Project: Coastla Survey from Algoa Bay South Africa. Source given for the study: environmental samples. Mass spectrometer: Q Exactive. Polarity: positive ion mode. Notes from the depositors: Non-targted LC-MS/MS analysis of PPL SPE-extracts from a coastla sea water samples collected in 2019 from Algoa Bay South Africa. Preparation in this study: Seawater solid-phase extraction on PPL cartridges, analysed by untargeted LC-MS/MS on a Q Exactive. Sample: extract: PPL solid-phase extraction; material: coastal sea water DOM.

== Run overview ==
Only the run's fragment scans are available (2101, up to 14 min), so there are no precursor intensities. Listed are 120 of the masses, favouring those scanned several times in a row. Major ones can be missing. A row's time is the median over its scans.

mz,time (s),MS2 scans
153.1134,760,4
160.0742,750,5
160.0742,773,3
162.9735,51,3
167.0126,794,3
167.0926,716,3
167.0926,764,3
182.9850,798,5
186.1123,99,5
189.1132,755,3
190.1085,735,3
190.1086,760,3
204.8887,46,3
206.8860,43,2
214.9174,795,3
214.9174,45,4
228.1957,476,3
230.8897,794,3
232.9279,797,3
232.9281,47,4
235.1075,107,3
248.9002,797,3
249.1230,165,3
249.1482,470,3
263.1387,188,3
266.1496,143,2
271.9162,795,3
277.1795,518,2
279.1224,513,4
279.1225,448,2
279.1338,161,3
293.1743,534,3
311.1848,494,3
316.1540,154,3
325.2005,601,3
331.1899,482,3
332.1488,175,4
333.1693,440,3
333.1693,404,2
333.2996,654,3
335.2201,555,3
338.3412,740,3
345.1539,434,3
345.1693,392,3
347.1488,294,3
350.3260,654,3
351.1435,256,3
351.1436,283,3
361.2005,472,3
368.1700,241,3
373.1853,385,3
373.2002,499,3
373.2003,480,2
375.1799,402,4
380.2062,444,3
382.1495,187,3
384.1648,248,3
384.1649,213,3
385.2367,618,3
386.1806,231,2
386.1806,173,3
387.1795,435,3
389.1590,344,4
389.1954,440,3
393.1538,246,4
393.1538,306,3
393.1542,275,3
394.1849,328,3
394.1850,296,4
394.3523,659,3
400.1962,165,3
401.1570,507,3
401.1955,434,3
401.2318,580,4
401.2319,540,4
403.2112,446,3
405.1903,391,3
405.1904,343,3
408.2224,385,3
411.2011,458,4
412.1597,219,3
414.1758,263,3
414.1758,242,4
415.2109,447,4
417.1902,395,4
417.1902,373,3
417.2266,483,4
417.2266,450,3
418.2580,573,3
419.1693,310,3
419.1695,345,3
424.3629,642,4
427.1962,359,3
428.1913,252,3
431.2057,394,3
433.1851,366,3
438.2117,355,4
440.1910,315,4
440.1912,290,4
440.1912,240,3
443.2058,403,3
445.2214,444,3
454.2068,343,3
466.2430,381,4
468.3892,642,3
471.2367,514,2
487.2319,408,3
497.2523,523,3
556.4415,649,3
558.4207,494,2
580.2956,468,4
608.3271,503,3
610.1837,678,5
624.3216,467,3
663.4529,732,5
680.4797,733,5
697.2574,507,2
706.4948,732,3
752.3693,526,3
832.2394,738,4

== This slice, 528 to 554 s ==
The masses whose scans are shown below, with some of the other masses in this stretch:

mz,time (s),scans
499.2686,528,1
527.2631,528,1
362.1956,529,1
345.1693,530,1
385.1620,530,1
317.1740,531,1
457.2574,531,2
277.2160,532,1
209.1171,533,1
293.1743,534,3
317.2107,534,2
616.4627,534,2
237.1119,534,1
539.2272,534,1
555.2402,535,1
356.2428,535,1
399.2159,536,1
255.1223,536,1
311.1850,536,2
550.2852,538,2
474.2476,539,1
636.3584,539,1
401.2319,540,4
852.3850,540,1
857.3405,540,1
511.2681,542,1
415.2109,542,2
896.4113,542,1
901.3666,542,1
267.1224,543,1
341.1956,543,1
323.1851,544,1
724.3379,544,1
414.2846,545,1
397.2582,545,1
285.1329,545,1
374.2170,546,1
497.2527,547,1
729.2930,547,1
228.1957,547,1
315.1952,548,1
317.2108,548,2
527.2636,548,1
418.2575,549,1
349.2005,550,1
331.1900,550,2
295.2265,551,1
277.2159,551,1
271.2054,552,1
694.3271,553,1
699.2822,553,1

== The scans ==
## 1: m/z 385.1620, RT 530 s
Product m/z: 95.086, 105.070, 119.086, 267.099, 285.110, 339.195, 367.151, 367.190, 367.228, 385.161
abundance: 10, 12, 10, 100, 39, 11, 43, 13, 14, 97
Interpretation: Ion C20H26NaO6+, likely [M+Na]+ of C20H26O6; structure open. (p = 0.97).
Fragment ions: 385.161: precursor; 367.151: C20H24NaO5+; 285.110: C15H18NaO4+; 267.099: C15H16NaO3+; 119.086: C9H11+; 105.070: C8H9+; 95.086: C7H11+

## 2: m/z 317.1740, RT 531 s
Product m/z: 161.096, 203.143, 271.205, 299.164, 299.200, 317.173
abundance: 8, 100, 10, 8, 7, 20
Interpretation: Ion formula C19H25O4+; adduct and structure open. A better scan would help confirm this. (p = 0.93).
Fragment ions: 317.173: precursor; 299.164: C19H23O3+; 203.143: C14H19O+; 161.096: C11H13O+

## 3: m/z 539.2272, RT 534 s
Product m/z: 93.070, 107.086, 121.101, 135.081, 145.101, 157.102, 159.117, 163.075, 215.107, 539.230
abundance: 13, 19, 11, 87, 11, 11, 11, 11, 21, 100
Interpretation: Candidate ion formulas, none certain: C30H35O9+ 0.76. If C30H35O9+: assigned ions: 215.107 C14H15O2+, 163.075 C10H11O2+, 159.117 C12H15+, 157.102 C12H13+, 145.101 C11H13+, 135.081 C9H11O+, 121.101 C9H13+, 107.086 C8H11+, 93.070 C7H9+.

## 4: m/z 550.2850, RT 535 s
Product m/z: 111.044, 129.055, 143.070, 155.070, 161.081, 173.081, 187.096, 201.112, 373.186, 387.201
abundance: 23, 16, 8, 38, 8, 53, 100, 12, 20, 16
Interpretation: Ion C25H44NO12+, likely [M+NH4]+ of C25H40O12; structure open. (p = 0.95). Likely class: Carboxylic acids and derivatives.
Fragment ions: 387.201: C19H31O8+; 373.186: C18H29O8+; 201.112: C10H17O4+; 187.096: C9H15O4+; 173.081: C8H13O4+; 161.081: C7H13O4+; 155.070: C8H11O3+; 143.070: C7H11O3+; 129.055: C6H9O3+; 111.044: C6H7O2+

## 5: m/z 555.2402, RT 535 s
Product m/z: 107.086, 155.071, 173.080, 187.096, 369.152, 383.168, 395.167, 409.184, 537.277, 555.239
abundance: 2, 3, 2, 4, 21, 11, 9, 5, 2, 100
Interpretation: Elutes with scan 4, and the two masses fit one molecule, C25H40O12, as [M+NH4]+ there and [M+Na]+ here. The ion is then C25H40NaO12+.
Fragment ions: 555.239: precursor; 409.184: C19H30NaO8+; 395.167: C18H28NaO8+; 383.168: C17H28NaO8+; 369.152: C16H26NaO8+; 187.096: C9H15O4+; 173.080: C8H13O4+; 155.071: C8H11O3+; 107.086: C8H11+

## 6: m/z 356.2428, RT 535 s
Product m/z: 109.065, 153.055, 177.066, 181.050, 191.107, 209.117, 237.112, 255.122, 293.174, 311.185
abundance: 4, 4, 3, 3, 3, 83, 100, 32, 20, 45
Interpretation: Ion C19H34NO5+, likely [M+NH4]+ of C19H30O5; structure open. (p = 0.87).
Fragment ions: 311.185: C17H27O5+; 255.122: C13H19O5+; 209.117: C12H17O3+; 109.065: C7H9O+

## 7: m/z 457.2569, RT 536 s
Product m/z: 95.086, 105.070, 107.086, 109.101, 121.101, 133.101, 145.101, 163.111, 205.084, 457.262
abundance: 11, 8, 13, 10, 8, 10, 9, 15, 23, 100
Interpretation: Tentative composition C27H37O6+. A better scan would help confirm this. (p = 0.64).
Fragment ions: 457.262: precursor; 163.111: C11H15O+; 145.101: C11H13+; 133.101: C10H13+; 121.101: C9H13+; 109.101: C8H13+; 107.086: C8H11+; 105.070: C8H9+; 95.086: C7H11+

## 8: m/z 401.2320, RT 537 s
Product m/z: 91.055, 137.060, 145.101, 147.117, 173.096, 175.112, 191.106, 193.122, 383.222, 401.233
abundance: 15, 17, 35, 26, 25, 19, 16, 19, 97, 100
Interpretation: Ion C24H33O5+, likely [M+H]+ of C24H32O5; structure open. A better scan would help confirm this. (p = 0.76).
Fragment ions: 401.233: precursor; 383.222: C24H31O4+; 193.122: C12H17O2+; 191.106: C12H15O2+; 175.112: C12H15O+; 173.096: C12H13O+; 147.117: C11H15+; 145.101: C11H13+; 137.060: C8H9O2+; 91.055: C7H7+

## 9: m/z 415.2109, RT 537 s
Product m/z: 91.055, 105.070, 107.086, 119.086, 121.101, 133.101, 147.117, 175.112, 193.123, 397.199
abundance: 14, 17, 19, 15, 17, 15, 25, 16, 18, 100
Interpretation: By mass alone: 147.117 C11H15+, 133.101 C10H13+, 121.101 C9H13+, 119.086 C9H11+, 107.086 C8H11+, 105.070 C8H9+.

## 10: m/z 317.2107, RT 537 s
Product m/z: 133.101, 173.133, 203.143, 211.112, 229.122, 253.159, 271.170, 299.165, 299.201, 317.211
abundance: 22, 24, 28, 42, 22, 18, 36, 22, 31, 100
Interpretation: Ion formula C20H29O3+; adduct and structure open. (p = 1.00).
Fragment ions: 317.211: precursor; 299.201: C20H27O2+; 271.170: C18H23O2+; 253.159: C18H21O+; 229.122: C15H17O2+; 203.143: C14H19O+; 173.133: C13H17+; 133.101: C10H13+

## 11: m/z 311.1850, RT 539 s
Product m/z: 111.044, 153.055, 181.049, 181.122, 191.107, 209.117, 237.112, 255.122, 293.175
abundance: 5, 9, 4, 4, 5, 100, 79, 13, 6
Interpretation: Ion C17H27O5+, likely [M+H]+ of C17H26O5; structure open. (p = 0.83).
Fragment ions: 293.175: C17H25O4+; 255.122: C13H19O5+; 237.112: C13H17O4+; 209.117: C12H17O3+; 191.107: C12H15O2+; 181.049: C9H9O4+; 153.055: C8H9O3+; 111.044: C6H7O2+

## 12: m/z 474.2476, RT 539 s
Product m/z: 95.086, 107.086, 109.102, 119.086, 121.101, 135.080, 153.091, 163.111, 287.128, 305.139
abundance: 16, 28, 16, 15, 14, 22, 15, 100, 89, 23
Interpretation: By mass alone: 135.080 C9H11O+, 121.101 C9H13+, 119.086 C9H11+, 109.102 C8H13+, 107.086 C8H11+, 95.086 C7H11+.

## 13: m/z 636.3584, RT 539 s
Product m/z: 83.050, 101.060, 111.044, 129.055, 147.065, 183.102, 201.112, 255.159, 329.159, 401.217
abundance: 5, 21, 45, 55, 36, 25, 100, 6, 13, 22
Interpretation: Ion C30H54NO13+, likely [M+NH4]+ of C30H50O13; structure open. (p = 0.95).
Fragment ions: 401.217: C20H33O8+; 329.159: C16H25O7+; 255.159: C14H23O4+; 201.112: C10H17O4+; 183.102: C10H15O3+; 147.065: C6H11O4+; 129.055: C6H9O3+; 111.044: C6H7O2+; 101.060: C5H9O2+; 83.050: C5H7O+
Structure candidates for C30H50O13 [M+NH4]+, most likely first: O=C(O)CCCCC(=O)OCCCCOC(=O)CCCCC(=O)OCCCCOC(=O)CCCCC(=O)OCCCCO (in silico) (0.19); not listed (0.81)

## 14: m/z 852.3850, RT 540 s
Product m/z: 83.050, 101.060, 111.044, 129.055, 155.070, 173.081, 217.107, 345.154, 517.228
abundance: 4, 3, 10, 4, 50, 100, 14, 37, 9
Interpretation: By mass alone: 155.070 C8H11O3+, 111.044 C6H7O2+.

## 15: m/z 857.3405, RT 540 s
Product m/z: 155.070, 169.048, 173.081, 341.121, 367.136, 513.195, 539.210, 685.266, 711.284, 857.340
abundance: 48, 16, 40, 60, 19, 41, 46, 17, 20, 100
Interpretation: Precursor loses C6H10O4 to 711.284. By mass alone: 155.070 C8H11O3+.

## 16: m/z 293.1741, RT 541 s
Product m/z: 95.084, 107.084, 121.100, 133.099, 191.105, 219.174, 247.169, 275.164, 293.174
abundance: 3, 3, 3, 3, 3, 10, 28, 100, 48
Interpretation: Ion C17H25O4+, likely [M+H]+ of C17H24O4; structure open. A better scan would help confirm this. (p = 0.78).
Fragment ions: 293.174: precursor; 275.164: C17H23O3+; 247.169: C16H23O2+; 219.174: C15H23O+

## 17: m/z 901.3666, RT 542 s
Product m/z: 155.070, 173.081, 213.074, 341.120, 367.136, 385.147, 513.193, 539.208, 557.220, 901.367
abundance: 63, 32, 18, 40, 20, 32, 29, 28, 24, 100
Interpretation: By mass alone: 173.081 C8H13O4+, 155.070 C8H11O3+.

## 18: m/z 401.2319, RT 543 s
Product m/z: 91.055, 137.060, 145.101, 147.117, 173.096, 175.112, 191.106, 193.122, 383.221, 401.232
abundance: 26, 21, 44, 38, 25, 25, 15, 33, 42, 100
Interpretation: Ion C24H33O5+, likely [M+H]+ of C24H32O5; structure open. (p = 0.82).
Fragment ions: 401.232: precursor; 193.122: C12H17O2+; 191.106: C12H15O2+; 175.112: C12H15O+; 173.096: C12H13O+; 147.117: C11H15+; 145.101: C11H13+; 137.060: C8H9O2+; 91.055: C7H7+

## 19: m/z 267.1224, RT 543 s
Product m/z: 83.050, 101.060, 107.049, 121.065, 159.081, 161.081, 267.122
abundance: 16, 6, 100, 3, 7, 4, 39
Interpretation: Ion formula C14H19O5+; adduct and structure open. (p = 0.99).
Fragment ions: 267.122: precursor; 159.081: C11H11O+; 107.049: C7H7O+; 101.060: C5H9O2+; 83.050: C5H7O+

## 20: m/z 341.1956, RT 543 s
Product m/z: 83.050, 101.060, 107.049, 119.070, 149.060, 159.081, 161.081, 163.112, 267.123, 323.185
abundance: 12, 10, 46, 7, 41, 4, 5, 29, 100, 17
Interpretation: Ion formula C18H29O6+; adduct and structure open. (p = 1.00). Likely class: Benzene and substituted derivatives.
Fragment ions: 323.185: C18H27O5+; 267.123: C14H19O5+; 163.112: C11H15O+; 161.081: C7H13O4+; 149.060: C9H9O2+; 119.070: C5H11O3+; 107.049: C7H7O+; 101.060: C5H9O2+; 83.050: C5H7O+

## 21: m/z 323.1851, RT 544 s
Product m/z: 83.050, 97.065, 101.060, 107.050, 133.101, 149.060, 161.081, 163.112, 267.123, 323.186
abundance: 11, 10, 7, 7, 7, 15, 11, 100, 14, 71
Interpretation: Ion C18H27O5+, likely [M+H]+ of C18H26O5; structure open. (p = 0.85).
Fragment ions: 323.186: precursor; 267.123: C14H19O5+; 163.112: C11H15O+; 161.081: C7H13O4+; 149.060: C9H9O2+; 133.101: C10H13+; 107.050: C7H7O+; 101.060: C5H9O2+; 97.065: C6H9O+; 83.050: C5H7O+

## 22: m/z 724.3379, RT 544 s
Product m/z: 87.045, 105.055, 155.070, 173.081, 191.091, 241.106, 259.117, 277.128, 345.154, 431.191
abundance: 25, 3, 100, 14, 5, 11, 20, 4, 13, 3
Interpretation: Ion C32H54NO17+, likely [M+NH4]+ of C32H50O17; structure open. (p = 1.00). Likely class: Carboxylic acids and derivatives.
Fragment ions: 345.154: C16H25O8+; 259.117: C12H19O6+; 191.091: C8H15O5+; 173.081: C8H13O4+; 155.070: C8H11O3+; 87.045: C4H7O2+
Structure candidates for C32H50O17 [M+NH4]+, most likely first: CC(O)CC(=O)OC(C)CC(=O)OC(C)CC(=O)OC(C)CC(=O)OC(C)CC(=O)OC(C)CC(=O)OC(C)CC(=O)OC(C)CC(=O)O (in silico) (0.24); not listed (0.76)

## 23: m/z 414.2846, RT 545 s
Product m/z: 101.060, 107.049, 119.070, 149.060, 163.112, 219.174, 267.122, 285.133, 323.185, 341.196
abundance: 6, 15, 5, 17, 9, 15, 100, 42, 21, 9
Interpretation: Ion formula C22H40NO6+; adduct and structure open. Much of the strong signal is not assigned to this ion.

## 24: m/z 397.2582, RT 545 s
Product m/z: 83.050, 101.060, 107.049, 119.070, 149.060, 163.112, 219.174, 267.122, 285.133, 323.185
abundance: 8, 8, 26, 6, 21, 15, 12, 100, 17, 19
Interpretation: [M+H]+ of C22H36O6, probably CC(C)(C)c1cc(CCC(=O)OCC(CO)(CO)CO)cc(C(C)(C)C)c1O. (p = 0.71). Likely class: Fatty Acyls.
Fragment ions: 323.185: C18H27O5+; 285.133: C14H21O6+; 267.122: C14H19O5+; 219.174: C15H23O+ (piece *Cc1cc(C(C)(C)C)c(O)c(C(C)(C)C)c1); 163.112: C11H15O+; 149.060: C9H9O2+; 119.070: C5H11O3+ (piece *CC(CO)(CO)CO); 107.049: C7H7O+ hydroxybenzyl; 101.060: C5H9O2+; 83.050: C5H7O+
Structure candidates for C22H36O6 [M+H]+, most likely first: CC(C)(C)c1cc(CCC(=O)OCC(CO)(CO)CO)cc(C(C)(C)C)c1O (0.71); CC(C)(C)c1cc(CCC(=O)C(O)C(CO)(CO)CO)cc(C(C)(C)C)c1O (0.03); not listed (0.26)

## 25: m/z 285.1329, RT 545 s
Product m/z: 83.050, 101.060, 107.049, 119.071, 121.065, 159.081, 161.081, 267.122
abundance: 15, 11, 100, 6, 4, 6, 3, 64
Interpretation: Ion formula C14H21O6+; adduct and structure open. (p = 1.00).
Fragment ions: 267.122: C14H19O5+; 159.081: C11H11O+; 121.065: C8H9O+; 119.071: C5H11O3+; 107.049: C7H7O+; 101.060: C5H9O2+; 83.050: C5H7O+

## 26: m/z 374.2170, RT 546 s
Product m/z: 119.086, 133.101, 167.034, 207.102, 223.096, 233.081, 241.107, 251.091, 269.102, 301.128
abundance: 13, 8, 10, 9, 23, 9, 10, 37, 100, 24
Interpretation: Ion C18H32NO7+, likely [M+NH4]+ of C18H28O7; structure open. Much of the strong signal is not assigned to this ion.

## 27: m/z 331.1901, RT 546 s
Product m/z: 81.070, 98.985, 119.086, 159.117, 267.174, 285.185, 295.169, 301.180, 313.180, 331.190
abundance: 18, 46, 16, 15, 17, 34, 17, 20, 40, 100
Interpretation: Ion formula C20H27O4+; adduct and structure open. (p = 1.00).
Fragment ions: 331.190: precursor; 313.180: C20H25O3+; 301.180: C19H25O3+; 285.185: C19H25O2+; 267.174: C19H23O+; 159.117: C12H15+; 119.086: C9H11+; 81.070: C6H9+

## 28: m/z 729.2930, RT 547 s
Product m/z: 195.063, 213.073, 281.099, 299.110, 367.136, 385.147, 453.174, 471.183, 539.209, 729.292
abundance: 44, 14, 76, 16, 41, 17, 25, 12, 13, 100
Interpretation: Appears at about the same time as scan 22, and together they fit one molecule, C32H50O17, as [M+NH4]+ there and [M+Na]+ here. That would make the ion C32H50NaO17+.
Fragment ions: 729.292: precursor; 471.183: C20H32NaO11+; 453.174: C20H30NaO10+; 385.147: C16H26NaO9+; 367.136: C16H24NaO8+; 299.110: C12H20NaO7+; 281.099: C12H18NaO6+; 213.073: C8H14NaO5+; 195.063: C8H12NaO4+
Structure candidates for C32H50O17 [M+Na]+, most likely first: CC(O)CC(=O)OC(C)CC(=O)OC(C)CC(=O)OC(C)CC(=O)OC(C)CC(=O)OC(C)CC(=O)OC(C)CC(=O)OC(C)CC(=O)O (in silico) (0.23); not listed (0.77)

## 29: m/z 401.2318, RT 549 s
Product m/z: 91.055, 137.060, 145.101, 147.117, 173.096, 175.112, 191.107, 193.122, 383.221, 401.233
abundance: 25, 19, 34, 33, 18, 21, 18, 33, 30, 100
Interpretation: Ion formula C24H33O5+; adduct and structure open. (p = 1.00).
Fragment ions: 401.233: precursor; 383.221: C24H31O4+; 193.122: C12H17O2+; 191.107: C12H15O2+; 175.112: C12H15O+; 173.096: C12H13O+; 147.117: C11H15+; 145.101: C11H13+; 137.060: C8H9O2+; 91.055: C7H7+

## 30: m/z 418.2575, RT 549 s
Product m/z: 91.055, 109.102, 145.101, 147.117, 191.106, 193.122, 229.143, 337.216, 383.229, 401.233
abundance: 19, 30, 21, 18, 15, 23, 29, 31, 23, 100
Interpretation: Ion C24H36NO5+, likely [M+NH4]+ of C24H32O5; structure open. (p = 0.96).
Fragment ions: 401.233: C24H33O5+; 229.143: C12H21O4+; 193.122: C12H17O2+; 191.106: C12H15O2+; 147.117: C11H15+; 145.101: C11H13+; 109.102: C8H13+; 91.055: C7H7+

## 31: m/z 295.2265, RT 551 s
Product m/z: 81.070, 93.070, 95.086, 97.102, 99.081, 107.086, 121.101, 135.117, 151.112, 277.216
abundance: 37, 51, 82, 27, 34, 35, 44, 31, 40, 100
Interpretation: Ion C18H31O3+, likely [M+H]+ of C18H30O3; structure open. (p = 0.84).
Fragment ions: 277.216: C18H29O2+; 151.112: C10H15O+; 135.117: C10H15+; 121.101: C9H13+; 107.086: C8H11+; 99.081: C6H11O+; 97.102: C7H13+; 95.086: C7H11+; 93.070: C7H9+; 81.070: C6H9+

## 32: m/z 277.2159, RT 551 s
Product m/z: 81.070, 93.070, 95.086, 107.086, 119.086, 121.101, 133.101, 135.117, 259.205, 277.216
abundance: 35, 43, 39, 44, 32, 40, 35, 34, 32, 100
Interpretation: Elutes with scan 31, and together they fit one molecule, C18H30O3, as [M+H]+ there and [M+H-H2O]+ here. So this ion is probably C18H29O2+.
Fragment ions: 277.216: precursor; 259.205: C18H27O+; 135.117: C10H15+; 133.101: C10H13+; 121.101: C9H13+; 119.086: C9H11+; 107.086: C8H11+; 95.086: C7H11+; 93.070: C7H9+; 81.070: C6H9+

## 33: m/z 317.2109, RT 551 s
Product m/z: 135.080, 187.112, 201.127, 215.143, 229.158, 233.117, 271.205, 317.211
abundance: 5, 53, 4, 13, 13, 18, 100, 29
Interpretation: Ion formula C20H29O3+; adduct and structure open. (p = 1.00).
Fragment ions: 317.211: precursor; 271.205: C19H27O+; 233.117: C14H17O3+; 229.158: C16H21O+; 215.143: C15H19O+; 187.112: C13H15O+; 135.080: C9H11O+

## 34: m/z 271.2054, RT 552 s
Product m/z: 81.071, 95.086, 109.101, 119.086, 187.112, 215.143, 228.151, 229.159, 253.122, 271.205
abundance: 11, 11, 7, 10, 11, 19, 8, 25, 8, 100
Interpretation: Ion formula C19H27O+; adduct and structure open. (p = 1.00).
Fragment ions: 271.205: precursor; 229.159: C16H21O+; 228.151: C16H20O+•; 215.143: C15H19O+; 187.112: C13H15O+; 119.086: C9H11+; 109.101: C8H13+; 95.086: C7H11+; 81.071: C6H9+

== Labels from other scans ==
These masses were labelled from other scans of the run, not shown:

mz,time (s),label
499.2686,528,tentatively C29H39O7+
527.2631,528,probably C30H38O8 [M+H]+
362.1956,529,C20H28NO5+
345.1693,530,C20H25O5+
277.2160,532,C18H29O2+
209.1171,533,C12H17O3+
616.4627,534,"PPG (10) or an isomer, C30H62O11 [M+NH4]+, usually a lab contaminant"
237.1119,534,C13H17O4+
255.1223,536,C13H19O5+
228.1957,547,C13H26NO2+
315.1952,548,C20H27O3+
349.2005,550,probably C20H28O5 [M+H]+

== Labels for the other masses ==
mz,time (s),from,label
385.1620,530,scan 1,probably C20H26O6 [M+Na]+
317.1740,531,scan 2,probably C19H25O4+
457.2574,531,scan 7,tentatively C27H37O6+
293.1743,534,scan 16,probably C17H24O4 [M+H]+
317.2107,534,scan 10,C20H29O3+
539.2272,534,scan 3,unknown
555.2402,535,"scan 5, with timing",probably [M+Na]+ of the molecule that gives 550.2852 (C25H40O12)
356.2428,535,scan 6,probably C19H30O5 [M+NH4]+
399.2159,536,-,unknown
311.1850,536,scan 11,probably C17H26O5 [M+H]+
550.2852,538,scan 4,probably C25H40O12 [M+NH4]+
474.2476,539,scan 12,unknown
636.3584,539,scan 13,probably C30H50O13 [M+NH4]+
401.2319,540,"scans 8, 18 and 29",probably C24H32O5 [M+H]+
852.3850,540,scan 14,unknown
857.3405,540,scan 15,unknown
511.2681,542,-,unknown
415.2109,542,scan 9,unknown
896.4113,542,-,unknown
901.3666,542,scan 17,unknown
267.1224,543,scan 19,C14H19O5+
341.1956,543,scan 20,C18H29O6+
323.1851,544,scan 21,probably C18H26O5 [M+H]+
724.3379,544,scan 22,probably C32H50O17 [M+NH4]+
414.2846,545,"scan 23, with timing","probably [M+NH4]+ of the molecule that gives 397.2582 (C22H36O6), usually a lab contaminant"
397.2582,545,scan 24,"likely CC(C)(C)c1cc(CCC(=O)OCC(CO)(CO)CO)cc(C(C)(C)C)c1O, C22H36O6 [M+H]+, usually a lab contaminant"
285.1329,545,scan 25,C14H21O6+
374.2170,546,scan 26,probably C18H28O7 [M+NH4]+ (the spectrum may be mixed)
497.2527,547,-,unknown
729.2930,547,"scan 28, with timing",probably [M+Na]+ of the molecule that gives 724.3379 (C32H50O17)
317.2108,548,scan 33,C20H29O3+
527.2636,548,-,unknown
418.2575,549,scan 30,probably C24H32O5 [M+NH4]+
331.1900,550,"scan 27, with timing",probably [M+H-H2O]+ of the molecule that gives 349.2005 (C20H28O5)
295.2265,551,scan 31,probably C18H30O3 [M+H]+
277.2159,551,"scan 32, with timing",probably [M+H-H2O]+ of the molecule that gives 295.2265 (C18H30O3)
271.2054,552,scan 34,C19H27O+
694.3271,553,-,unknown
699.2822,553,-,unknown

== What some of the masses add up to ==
- At 538 s, 2 masses probably come from one molecule, C25H40O12: 550.2852 [M+NH4]+ and 555.2402 [M+Na]+.
- At 544 s, 2 masses probably come from one molecule, C32H50O17: 724.3379 [M+NH4]+ and 729.2930 [M+Na]+.
- At 545 s, 2 masses probably come from one molecule, likely CC(C)(C)c1cc(CCC(=O)OCC(CO)(CO)CO)cc(C(C)(C)C)c1O (C22H36O6), usually a lab contaminant: 397.2582 [M+H]+ and 414.2846 [M+NH4]+.
- At 550 s, 2 masses probably come from one molecule, C20H28O5: 349.2005 [M+H]+ and 331.1900 [M+H-H2O]+.
- At 551 s, 2 masses probably come from one molecule, C18H30O3: 295.2265 [M+H]+ and 277.2159 [M+H-H2O]+.